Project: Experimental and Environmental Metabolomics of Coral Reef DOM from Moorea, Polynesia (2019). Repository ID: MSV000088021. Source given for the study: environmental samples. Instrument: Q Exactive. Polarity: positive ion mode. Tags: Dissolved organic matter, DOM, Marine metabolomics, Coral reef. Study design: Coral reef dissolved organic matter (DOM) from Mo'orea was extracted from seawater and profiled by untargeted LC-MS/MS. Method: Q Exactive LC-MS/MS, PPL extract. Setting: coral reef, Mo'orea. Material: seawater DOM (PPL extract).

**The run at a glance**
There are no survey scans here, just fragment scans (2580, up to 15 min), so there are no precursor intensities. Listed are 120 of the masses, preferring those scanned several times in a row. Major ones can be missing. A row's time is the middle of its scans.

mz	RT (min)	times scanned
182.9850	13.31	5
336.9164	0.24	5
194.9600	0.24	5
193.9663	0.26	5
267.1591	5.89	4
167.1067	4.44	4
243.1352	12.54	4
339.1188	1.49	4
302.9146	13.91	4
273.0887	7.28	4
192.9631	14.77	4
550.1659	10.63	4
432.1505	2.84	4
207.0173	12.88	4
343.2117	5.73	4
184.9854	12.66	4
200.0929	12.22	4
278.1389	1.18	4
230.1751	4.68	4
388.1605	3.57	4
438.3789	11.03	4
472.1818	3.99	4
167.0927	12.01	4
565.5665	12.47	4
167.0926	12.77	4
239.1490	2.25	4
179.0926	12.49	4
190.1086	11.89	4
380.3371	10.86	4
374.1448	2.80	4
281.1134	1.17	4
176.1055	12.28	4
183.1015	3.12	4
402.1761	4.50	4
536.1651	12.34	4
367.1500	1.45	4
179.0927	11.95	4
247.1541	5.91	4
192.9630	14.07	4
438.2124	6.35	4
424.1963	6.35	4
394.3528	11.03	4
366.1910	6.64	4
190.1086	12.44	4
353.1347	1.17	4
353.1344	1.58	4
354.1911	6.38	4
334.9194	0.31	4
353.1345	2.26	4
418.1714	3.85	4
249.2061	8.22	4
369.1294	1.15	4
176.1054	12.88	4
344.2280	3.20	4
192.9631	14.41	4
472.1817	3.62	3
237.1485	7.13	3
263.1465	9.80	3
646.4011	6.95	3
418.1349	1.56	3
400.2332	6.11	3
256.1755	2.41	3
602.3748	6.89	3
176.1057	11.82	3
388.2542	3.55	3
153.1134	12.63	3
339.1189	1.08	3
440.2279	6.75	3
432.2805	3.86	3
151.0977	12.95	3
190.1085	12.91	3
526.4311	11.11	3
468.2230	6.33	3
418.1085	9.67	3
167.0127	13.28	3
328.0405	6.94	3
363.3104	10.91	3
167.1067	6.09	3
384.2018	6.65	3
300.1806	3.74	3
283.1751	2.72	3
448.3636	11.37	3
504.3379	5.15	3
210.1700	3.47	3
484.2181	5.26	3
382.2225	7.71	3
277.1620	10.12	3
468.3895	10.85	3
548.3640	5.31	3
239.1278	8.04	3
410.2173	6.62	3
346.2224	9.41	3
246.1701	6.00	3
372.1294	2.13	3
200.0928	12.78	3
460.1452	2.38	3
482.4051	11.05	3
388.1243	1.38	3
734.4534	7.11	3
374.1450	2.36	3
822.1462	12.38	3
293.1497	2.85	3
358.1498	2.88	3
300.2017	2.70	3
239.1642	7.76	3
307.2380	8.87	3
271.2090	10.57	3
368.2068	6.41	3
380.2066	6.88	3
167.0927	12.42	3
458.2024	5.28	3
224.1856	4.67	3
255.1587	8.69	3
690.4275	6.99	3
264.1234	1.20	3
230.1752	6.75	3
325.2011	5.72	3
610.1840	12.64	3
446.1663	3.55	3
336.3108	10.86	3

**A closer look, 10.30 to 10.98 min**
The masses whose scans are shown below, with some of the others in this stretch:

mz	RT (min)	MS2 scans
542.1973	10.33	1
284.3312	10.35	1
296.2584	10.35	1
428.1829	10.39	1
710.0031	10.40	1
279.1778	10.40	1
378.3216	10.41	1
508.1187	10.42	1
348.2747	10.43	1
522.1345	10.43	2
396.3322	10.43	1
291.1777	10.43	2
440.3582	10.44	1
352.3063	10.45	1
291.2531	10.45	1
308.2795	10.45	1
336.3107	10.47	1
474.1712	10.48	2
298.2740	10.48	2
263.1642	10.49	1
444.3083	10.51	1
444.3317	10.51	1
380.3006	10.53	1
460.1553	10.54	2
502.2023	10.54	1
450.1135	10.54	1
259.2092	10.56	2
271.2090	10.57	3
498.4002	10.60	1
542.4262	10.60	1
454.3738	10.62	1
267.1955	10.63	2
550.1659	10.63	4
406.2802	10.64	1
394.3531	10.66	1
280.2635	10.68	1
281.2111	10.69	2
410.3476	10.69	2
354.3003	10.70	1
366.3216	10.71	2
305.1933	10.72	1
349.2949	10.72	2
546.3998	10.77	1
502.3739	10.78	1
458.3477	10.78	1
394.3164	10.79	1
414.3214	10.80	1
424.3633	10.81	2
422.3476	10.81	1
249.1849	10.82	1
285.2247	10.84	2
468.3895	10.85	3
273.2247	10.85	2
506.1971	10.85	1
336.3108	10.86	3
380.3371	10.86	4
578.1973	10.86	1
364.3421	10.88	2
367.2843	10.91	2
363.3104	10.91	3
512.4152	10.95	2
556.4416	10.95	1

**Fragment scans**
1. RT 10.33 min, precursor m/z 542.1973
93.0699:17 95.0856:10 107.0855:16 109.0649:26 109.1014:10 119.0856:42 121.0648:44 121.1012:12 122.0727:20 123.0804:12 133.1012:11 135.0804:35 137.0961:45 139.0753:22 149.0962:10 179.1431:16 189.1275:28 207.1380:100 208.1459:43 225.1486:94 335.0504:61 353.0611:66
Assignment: Low-mass fragments fit 149.0962 C10H13O+, 139.0753 C8H11O2+, 137.0961 C9H13O+, 135.0804 C9H11O+, 133.1012 C10H13+, 123.0804 C8H11O+, 121.1012 C9H13+, 121.0648 C8H9O+, 119.0856 C9H11+, 109.1014 C8H13+, 109.0649 C7H9O+, 107.0855 C8H11+, 95.0856 C7H11+, 93.0699 C7H9+. Tentative formulas, best first: C19H38NNaO13P+ 0.13.

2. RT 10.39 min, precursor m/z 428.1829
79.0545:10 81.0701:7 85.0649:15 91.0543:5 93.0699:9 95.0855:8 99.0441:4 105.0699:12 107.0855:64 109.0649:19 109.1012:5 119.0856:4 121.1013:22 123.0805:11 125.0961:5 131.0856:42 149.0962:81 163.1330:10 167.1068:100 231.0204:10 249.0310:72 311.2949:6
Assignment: Low-mass fragments fit 167.1068 C10H15O2+, 163.1330 C8H19O3+, 149.0962 C10H13O+, 131.0856 C10H11+, 125.0961 C8H13O+, 123.0805 C8H11O+, 121.1013 C9H13+, 109.1012 C8H13+, 109.0649 C7H9O+, 107.0855 C8H11+, 105.0699 C8H9+, 95.0855 C7H11+, 93.0699 C7H9+, 91.0543 C7H7+, 85.0649 C5H9O+, 81.0701 C6H9+, 79.0545 C6H7+.

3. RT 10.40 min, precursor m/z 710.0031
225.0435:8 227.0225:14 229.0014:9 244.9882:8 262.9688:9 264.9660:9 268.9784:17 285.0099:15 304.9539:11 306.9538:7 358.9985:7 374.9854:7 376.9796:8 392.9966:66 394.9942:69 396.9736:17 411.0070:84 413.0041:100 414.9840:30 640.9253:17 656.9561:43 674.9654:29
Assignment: Losses from the precursor: H2O + NH3 to 674.9654.

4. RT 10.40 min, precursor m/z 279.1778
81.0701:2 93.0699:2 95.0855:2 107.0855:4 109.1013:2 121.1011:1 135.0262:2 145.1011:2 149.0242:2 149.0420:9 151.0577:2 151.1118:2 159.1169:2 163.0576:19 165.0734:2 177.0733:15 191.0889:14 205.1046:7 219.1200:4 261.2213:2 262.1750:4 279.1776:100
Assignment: Ion formula probably C17H27OS+. Estimated probability 0.81.
Peaks: 279.1776 C17H27OS+ precursor | 262.1750 C17H26S+• | 219.1200 C14H19S+ (C3H8O lost) | 205.1046 C13H17S+ (C4H10O lost) | 191.0889 C12H15S+ (C5H12O lost) | 177.0733 C11H13S+ | 165.0734 C10H13S+ | 163.0576 C10H11S+ | 159.1169 C12H15+ | 151.1118 C10H15O+ | 151.0577 C9H11S+ | 149.0420 C9H9S+ | 145.1011 C11H13+ | 135.0262 C8H7S+ | 121.1011 C9H13+ | 109.1013 C8H13+ | 107.0855 C8H11+ | 95.0855 C7H11+ | 93.0699 C7H9+ | 81.0701 C6H9+

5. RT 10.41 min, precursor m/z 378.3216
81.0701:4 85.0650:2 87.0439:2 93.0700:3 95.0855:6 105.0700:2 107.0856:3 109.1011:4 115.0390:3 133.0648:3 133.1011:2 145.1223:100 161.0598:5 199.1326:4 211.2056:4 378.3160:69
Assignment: Tentative formulas, best first: C20H44NO5+ 0.79. Under C20H44NO5+: assigned product ions: 199.1326 C11H19O3+, 145.1223 C8H17O2+, 109.1011 C8H13+, 95.0855 C7H11+, 81.0701 C6H9+.

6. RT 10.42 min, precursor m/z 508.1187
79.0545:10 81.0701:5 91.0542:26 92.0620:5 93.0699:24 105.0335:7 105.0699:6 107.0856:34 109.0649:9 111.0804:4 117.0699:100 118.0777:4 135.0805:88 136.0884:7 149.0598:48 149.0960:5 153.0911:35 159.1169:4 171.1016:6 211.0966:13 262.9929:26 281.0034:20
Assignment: Low-mass fragments fit 171.1016 C9H15O3+, 153.0911 C9H13O2+, 149.0960 C10H13O+, 135.0805 C9H11O+, 117.0699 C9H9+, 109.0649 C7H9O+, 107.0856 C8H11+, 105.0699 C8H9+, 93.0699 C7H9+, 91.0542 C7H7+, 79.0545 C6H7+.

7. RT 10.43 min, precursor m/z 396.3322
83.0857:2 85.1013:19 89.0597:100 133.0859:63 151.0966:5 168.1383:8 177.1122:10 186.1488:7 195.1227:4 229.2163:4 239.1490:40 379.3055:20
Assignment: Tentatively 2-[2-[2-[2-(2-decoxyethoxy)ethoxy]ethoxy]ethoxy]ethanol, CCCCCCCCCCOCCOCCOCCOCCOCCO or a related isomer (C20H42O6, [M+NH4]+). Estimated probability 0.51. Class: Organooxygen compounds.
Peaks: 379.3055 C20H43O6+ (NH3 lost) | 239.1490 C10H23O6+ | 195.1227 C8H19O5+ | 186.1488 C10H20NO2+ | 177.1122 C8H17O4+ | 168.1383 C10H18NO+ | 151.0966 C6H15O4+ | 133.0859 C6H13O3+ | 89.0597 C4H9O2+ | 85.1013 C6H13+

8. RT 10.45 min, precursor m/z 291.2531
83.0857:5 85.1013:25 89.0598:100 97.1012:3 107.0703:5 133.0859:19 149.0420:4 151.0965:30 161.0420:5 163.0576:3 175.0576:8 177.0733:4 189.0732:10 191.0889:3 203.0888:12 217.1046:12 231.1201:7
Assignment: Tentatively 2-[2-(2-decoxyethoxy)ethoxy]ethanol, CCCCCCCCCCOCCOCCOCCO or a related isomer (C16H34O4, [M+H]+). Estimated probability 0.55.
Peaks: 151.0965 C6H15O4+ | 107.0703 C4H11O3+ | 85.1013 C6H13+ | 83.0857 C6H11+

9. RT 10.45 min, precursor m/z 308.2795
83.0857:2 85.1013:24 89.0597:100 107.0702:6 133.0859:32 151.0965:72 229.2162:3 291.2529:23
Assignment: Comes out with scan 8, and together they fit one molecule, C16H34O4, as [M+H]+ there and [M+NH4]+ here. Tentatively 2-[2-(2-decoxyethoxy)ethoxy]ethanol, CCCCCCCCCCOCCOCCOCCO or a related isomer (C16H34O4, [M+NH4]+). Estimated probability 0.56. Class: Organooxygen compounds.
Peaks: 291.2529 C16H35O4+ (NH3 lost) | 151.0965 C6H15O4+ | 107.0702 C4H11O3+ | 85.1013 C6H13+

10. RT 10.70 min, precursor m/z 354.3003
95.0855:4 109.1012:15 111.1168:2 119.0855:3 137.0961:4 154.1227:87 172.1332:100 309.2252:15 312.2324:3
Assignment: Tentatively 2-[1-[(dodecanoylamino)methyl]cyclohexyl]acetic acid, CCCCCCCCCCCC(=O)NCC1(CC(=O)O)CCCCC1 or a related isomer (C21H39NO3, [M+H]+). Estimated probability 0.50.
Peaks: 172.1332 C9H18NO2+ | 154.1227 C9H16NO+ | 137.0961 C9H13O+ | 109.1012 C8H13+

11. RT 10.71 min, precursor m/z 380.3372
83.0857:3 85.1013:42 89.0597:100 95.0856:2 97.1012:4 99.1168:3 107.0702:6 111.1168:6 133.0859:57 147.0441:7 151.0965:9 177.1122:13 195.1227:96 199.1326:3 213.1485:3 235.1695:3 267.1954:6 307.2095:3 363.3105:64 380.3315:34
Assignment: [M+NH4]+ of C20H42O5; probably 3,6,9,12-Tetraoxatetracosan-1-ol, CCCCCCCCCCCCOCCOCCOCCOCCO or a near isomer. Estimated probability 0.83. Class: Organooxygen compounds.
Peaks: 363.3105 C20H43O5+ (NH3 lost) | 195.1227 C8H19O5+ | 151.0965 C6H15O4+ | 111.1168 C8H15+ | 107.0702 C4H11O3+ | 85.1013 C6H13+

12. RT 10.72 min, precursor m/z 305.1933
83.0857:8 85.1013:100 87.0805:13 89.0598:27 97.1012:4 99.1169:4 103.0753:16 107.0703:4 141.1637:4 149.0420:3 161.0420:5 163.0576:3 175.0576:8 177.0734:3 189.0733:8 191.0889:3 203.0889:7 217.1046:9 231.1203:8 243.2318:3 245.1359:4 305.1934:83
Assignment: Ion formula probably C19H29OS+. A better scan would help confirm this. Estimated probability 0.80.
Peaks: 305.1934 C19H29OS+ precursor | 245.1359 C16H21S+ (C3H8O lost) | 231.1203 C15H19S+ (C4H10O lost) | 217.1046 C14H17S+ (C5H12O lost) | 203.0889 C13H15S+ | 189.0733 C12H13S+ | 175.0576 C11H11S+ | 161.0420 C10H9S+ | 99.1169 C7H15+ | 97.1012 C7H13+ | 87.0805 C5H11O+ | 85.1013 C6H13+ | 83.0857 C6H11+

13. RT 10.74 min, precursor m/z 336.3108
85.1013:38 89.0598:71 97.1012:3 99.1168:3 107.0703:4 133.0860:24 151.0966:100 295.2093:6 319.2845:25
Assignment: [M+NH4]+ of C18H38O4; probably Triethylene Glycol Monododecyl Ether, CCCCCCCCCCCCOCCOCCOCCO or a near isomer. Estimated probability 0.72.
Peaks: 319.2845 C18H39O4+ (NH3 lost) | 151.0966 C6H15O4+ | 107.0703 C4H11O3+ | 85.1013 C6H13+

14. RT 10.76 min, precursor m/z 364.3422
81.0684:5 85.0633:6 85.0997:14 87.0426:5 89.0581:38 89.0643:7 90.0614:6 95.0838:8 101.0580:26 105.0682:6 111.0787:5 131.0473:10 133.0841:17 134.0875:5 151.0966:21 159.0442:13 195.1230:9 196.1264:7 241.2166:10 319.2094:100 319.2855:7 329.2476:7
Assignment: Ion formula probably C20H46NO4+. A better scan would help confirm this. Some main peaks are unassigned, so the spectrum may be mixed.

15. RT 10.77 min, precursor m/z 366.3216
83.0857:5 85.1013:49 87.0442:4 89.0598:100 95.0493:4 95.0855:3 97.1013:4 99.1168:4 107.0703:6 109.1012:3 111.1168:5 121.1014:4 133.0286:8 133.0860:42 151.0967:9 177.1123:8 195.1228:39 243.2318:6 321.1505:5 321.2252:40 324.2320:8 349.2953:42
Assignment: Losses from the precursor: NH3 to 349.2953. Low-mass fragments fit 151.0967 C6H15O4+, 133.0860 C6H13O3+, 111.1168 C8H15+, 107.0703 C4H11O3+, 89.0598 C4H9O2+, 85.1013 C6H13+.

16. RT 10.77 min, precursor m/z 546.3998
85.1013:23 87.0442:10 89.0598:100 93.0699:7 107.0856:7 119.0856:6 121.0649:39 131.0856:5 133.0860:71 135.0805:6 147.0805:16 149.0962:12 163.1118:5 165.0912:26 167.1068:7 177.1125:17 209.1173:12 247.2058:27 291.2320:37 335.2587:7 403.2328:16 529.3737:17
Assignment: Tentatively CCCCCCCCCc1ccc(OCCOCCOCCOCCOCCOCCOCCO)cc1 or a related isomer (C29H52O8, [M+NH4]+). Estimated probability 0.52.
Possible structures for C29H52O8 [M+NH4]+ (probability): CCCCCCCCCc1ccc(OCCOCCOCCOCCOCCOCCOCCO)cc1 (0.22) | CCCCCCC(C)(C)c1ccc(OCCOCCOCCOCCOCCOCCOCCO)cc1 (0.18) | none of these (0.60)
Peaks: 529.3737 C29H53O8+ (NH3 lost) | 403.2328 C20H35O8+ | 291.2320 C19H31O2+ | 247.2058 C17H27O+ | 209.1173 C12H17O3+ | 167.1068 C10H15O2+ | 165.0912 C10H13O2+ | 163.1118 C11H15O+ | 149.0962 C10H13O+ | 147.0805 C10H11O+ | 135.0805 C9H11O+ | 131.0856 C10H11+ | 121.0649 C8H9O+ | 119.0856 C9H11+ | 107.0856 C8H11+ | 93.0699 C7H9+ | 87.0442 C4H7O2+ | 85.1013 C6H13+

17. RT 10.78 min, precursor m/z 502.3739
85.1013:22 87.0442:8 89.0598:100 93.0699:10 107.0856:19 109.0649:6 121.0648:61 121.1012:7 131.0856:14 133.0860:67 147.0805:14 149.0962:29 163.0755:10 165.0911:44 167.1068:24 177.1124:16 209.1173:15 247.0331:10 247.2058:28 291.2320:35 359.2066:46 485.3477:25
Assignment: C27H52NO7+; most likely C27H48O7 as [M+NH4]+. No structure assigned. Estimated probability 0.98.
Possible structures for C27H48O7 [M+NH4]+ (probability): CCCCCCC(C)(C)c1ccc(OCCOCCOCCOCCOCCOCCO)cc1 (0.21) | CCCCCCCCCc1ccc(OCCOCCOCCOCCOCCOCCO)cc1 (0.14) | none of these (0.65)
Peaks: 485.3477 C27H49O7+ (NH3 lost) | 359.2066 C18H31O7+ | 247.2058 C17H27O+ | 209.1173 C12H17O3+ | 167.1068 C10H15O2+ | 165.0911 C10H13O2+ | 163.0755 C10H11O2+ | 149.0962 C10H13O+ | 147.0805 C10H11O+ | 131.0856 C10H11+ | 121.1012 C9H13+ | 121.0648 C8H9O+ | 109.0649 C7H9O+ | 107.0856 C8H11+ | 93.0699 C7H9+ | 87.0442 C4H7O2+ | 85.1013 C6H13+

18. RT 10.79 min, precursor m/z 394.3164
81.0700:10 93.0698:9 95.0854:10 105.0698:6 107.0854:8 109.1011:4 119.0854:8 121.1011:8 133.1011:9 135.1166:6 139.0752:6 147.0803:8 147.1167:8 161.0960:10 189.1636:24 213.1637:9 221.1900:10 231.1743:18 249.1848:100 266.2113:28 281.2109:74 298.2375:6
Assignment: The ion is C20H44NO6+. A better scan would help confirm this.

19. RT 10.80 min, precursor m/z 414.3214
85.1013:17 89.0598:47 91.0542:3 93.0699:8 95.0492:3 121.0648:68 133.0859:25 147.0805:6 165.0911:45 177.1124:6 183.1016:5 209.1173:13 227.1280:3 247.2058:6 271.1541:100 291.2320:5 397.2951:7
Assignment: C23H44NO5+; most likely C23H40O5 as [M+NH4]+. No structure assigned. Estimated probability 1.00.
Peaks: 397.2951 C23H41O5+ (NH3 lost) | 271.1541 C14H23O5+ | 209.1173 C12H17O3+ | 183.1016 C10H15O3+ | 165.0911 C10H13O2+ | 147.0805 C10H11O+ | 121.0648 C8H9O+ | 93.0699 C7H9+ | 85.1013 C6H13+

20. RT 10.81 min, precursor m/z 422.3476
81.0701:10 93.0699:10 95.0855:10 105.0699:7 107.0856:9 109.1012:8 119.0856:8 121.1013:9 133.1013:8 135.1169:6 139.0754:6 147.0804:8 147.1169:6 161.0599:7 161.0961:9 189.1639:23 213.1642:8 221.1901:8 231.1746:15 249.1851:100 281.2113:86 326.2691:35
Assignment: Ion formula probably C22H48NO6+. A better scan would help confirm this. Some main peaks are unassigned, so the spectrum may be mixed.

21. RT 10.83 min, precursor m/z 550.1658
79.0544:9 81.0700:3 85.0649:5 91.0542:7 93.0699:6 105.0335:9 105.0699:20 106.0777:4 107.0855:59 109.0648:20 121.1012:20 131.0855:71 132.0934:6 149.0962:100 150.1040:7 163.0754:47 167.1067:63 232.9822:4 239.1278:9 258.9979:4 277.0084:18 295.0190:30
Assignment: Low-mass fragments fit 167.1067 C10H15O2+, 149.0962 C10H13O+, 131.0855 C10H11+, 121.1012 C9H13+, 109.0648 C7H9O+, 107.0855 C8H11+, 105.0699 C8H9+, 93.0699 C7H9+, 91.0542 C7H7+, 85.0649 C5H9O+, 79.0544 C6H7+. Tentative formulas, best first: C20H34NNaO13P+ 0.20.

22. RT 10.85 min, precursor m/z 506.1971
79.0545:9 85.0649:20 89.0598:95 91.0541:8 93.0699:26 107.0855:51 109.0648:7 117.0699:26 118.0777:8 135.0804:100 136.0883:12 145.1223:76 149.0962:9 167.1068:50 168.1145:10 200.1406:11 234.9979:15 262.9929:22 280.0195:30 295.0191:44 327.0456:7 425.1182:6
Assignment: Low-mass fragments fit 167.1068 C10H15O2+, 149.0962 C10H13O+, 145.1223 C8H17O2+, 135.0804 C9H11O+, 117.0699 C9H9+, 109.0648 C7H9O+, 107.0855 C8H11+, 93.0699 C7H9+, 91.0541 C7H7+, 89.0598 C4H9O2+, 85.0649 C5H9O+, 79.0545 C6H7+.

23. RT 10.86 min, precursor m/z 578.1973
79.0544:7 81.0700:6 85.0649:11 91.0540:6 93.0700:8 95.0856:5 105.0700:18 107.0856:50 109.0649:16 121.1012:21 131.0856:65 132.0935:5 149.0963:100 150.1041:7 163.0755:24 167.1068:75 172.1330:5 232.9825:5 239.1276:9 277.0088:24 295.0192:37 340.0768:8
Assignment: Low-mass fragments fit 167.1068 C10H15O2+, 149.0963 C10H13O+, 131.0856 C10H11+, 121.1012 C9H13+, 109.0649 C7H9O+, 107.0856 C8H11+, 105.0700 C8H9+, 93.0700 C7H9+, 91.0540 C7H7+, 85.0649 C5H9O+, 81.0700 C6H9+, 79.0544 C6H7+. Tentative formulas, best first: C22H38NNaO13P+ 0.25.

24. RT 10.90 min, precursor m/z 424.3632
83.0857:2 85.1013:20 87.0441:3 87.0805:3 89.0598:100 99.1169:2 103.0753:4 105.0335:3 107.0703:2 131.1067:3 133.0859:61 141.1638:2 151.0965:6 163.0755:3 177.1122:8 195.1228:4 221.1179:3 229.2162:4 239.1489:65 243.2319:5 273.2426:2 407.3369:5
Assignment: [M+NH4]+ of C22H46O6; probably Laureth-5, CCCCCCCCCCCCOCCOCCOCCOCCOCCO or a near isomer. Estimated probability 0.80.
Peaks: 407.3369 C22H47O6+ (NH3 lost) | 239.1489 C10H23O6+ | 229.2162 C14H29O2+ | 195.1228 C8H19O5+ | 151.0965 C6H15O4+ | 103.0753 C5H11O2+ | 85.1013 C6H13+

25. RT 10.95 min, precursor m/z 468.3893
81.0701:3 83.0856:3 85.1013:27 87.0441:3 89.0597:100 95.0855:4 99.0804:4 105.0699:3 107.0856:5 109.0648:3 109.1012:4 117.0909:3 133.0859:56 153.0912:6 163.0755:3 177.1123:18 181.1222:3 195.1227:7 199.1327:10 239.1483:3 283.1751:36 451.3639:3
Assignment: C24H54NO7+; most likely C24H50O7 as [M+NH4]+. No structure assigned. Estimated probability 0.81.
Possible structures for C24H50O7 [M+NH4]+ (probability): Hexaethylene glycol monododecyl ether, CCCCCCCCCCCCOCCOCCOCCOCCOCCOCCO (0.38) | CCCCCCCCCCC(C)OCCOCCOCCOCCOCCOCCO (in silico) (0.05) | none of these (0.57)
Peaks: 283.1751 C12H27O7+ | 199.1327 C11H19O3+ | 195.1227 C8H19O5+ | 153.0912 C9H13O2+ | 107.0856 C8H11+ | 99.0804 C6H11O+ | 85.1013 C6H13+

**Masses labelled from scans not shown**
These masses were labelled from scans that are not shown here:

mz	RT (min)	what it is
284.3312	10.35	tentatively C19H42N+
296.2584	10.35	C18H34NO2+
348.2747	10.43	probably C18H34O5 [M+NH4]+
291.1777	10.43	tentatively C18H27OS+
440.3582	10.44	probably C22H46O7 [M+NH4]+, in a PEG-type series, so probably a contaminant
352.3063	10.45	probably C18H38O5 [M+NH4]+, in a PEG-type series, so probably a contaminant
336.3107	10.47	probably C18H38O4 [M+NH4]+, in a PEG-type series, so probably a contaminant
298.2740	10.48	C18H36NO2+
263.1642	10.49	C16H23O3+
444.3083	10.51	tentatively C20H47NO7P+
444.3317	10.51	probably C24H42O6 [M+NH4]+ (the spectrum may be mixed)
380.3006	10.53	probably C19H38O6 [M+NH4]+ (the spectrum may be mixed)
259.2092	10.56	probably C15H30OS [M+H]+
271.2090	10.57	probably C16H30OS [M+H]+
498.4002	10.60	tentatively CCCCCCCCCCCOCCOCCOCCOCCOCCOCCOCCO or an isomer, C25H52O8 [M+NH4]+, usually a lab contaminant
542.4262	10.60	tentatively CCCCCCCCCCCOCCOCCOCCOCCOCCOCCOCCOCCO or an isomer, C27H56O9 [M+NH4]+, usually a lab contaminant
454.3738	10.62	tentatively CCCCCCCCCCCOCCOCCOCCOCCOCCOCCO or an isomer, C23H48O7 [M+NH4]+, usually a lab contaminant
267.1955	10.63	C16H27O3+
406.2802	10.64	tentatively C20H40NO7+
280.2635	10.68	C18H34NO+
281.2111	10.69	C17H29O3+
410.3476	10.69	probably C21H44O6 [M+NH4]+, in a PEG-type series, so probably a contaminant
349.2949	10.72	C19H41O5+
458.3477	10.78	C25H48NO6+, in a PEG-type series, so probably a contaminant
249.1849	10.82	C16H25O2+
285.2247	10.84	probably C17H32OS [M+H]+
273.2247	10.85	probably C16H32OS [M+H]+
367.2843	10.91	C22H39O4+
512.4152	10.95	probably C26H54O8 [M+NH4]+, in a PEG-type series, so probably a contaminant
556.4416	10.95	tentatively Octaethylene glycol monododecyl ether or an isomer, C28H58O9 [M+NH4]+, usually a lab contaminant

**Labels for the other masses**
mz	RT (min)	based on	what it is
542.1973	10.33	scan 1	not assigned
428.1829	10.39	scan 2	not assigned
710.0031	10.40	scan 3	not assigned
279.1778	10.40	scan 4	tentatively C17H27OS+
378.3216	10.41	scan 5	not assigned
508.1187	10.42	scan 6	not assigned
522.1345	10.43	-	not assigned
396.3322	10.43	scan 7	tentatively 2-[2-[2-[2-(2-decoxyethoxy)ethoxy]ethoxy]ethoxy]ethanol or an isomer, C20H42O6 [M+NH4]+, usually a lab contaminant
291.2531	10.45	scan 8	tentatively 2-[2-(2-decoxyethoxy)ethoxy]ethanol or an isomer, C16H34O4 [M+H]+, usually a lab contaminant
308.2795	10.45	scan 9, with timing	probably [M+NH4]+ of the molecule that gives 291.2531 (tentatively 2-[2-(2-decoxyethoxy)ethoxy]ethanol or an isomer), usually a lab contaminant
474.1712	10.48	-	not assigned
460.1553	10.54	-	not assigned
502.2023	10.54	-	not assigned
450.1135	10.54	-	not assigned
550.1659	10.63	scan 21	not assigned
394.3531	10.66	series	likely a PEG-type polymer or detergent, one of a series with steps of C2H4O
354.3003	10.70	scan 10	tentatively 2-[1-[(dodecanoylamino)methyl]cyclohexyl]acetic acid or an isomer, C21H39NO3 [M+H]+
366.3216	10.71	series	likely a PEG-type polymer or detergent, one of a series with steps of C2H4O
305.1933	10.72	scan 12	tentatively C19H29OS+
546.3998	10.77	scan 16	tentatively CCCCCCCCCc1ccc(OCCOCCOCCOCCOCCOCCOCCO)cc1 or an isomer, C29H52O8 [M+NH4]+, usually a lab contaminant
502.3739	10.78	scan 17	probably C27H48O7 [M+NH4]+, in a PEG-type series, so probably a contaminant
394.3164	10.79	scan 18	probably C20H44NO6+
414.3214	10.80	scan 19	probably C23H40O5 [M+NH4]+, in a PEG-type series, so probably a contaminant
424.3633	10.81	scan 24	likely Laureth-5 or an isomer, C22H46O6 [M+NH4]+, usually a lab contaminant
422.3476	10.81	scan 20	tentatively C22H48NO6+ (the spectrum may be mixed)
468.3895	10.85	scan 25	probably C24H50O7 [M+NH4]+, in a PEG-type series, so probably a contaminant
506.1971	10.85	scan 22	not assigned
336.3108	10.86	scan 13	likely Triethylene Glycol Monododecyl Ether or an isomer, C18H38O4 [M+NH4]+, usually a lab contaminant
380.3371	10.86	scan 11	likely 3,6,9,12-Tetraoxatetracosan-1-ol or an isomer, C20H42O5 [M+NH4]+, usually a lab contaminant
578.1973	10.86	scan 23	not assigned
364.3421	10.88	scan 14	tentatively C20H46NO4+ (the spectrum may be mixed), in a PEG-type series, so probably a contaminant
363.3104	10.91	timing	probably [M+H]+ of the molecule that gives 380.3371 (likely 3,6,9,12-Tetraoxatetracosan-1-ol or an isomer), usually a lab contaminant

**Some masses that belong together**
- At 10.45 min, 2 masses probably come from one molecule, tentatively 2-[2-(2-decoxyethoxy)ethoxy]ethanol or an isomer (C16H34O4), usually a lab contaminant: 291.2531 [M+H]+ and 308.2795 [M+NH4]+.
- At 10.86 min, 2 masses probably come from one molecule, likely 3,6,9,12-Tetraoxatetracosan-1-ol or an isomer (C20H42O5), usually a lab contaminant: 380.3371 [M+NH4]+ and 363.3104 [M+H]+.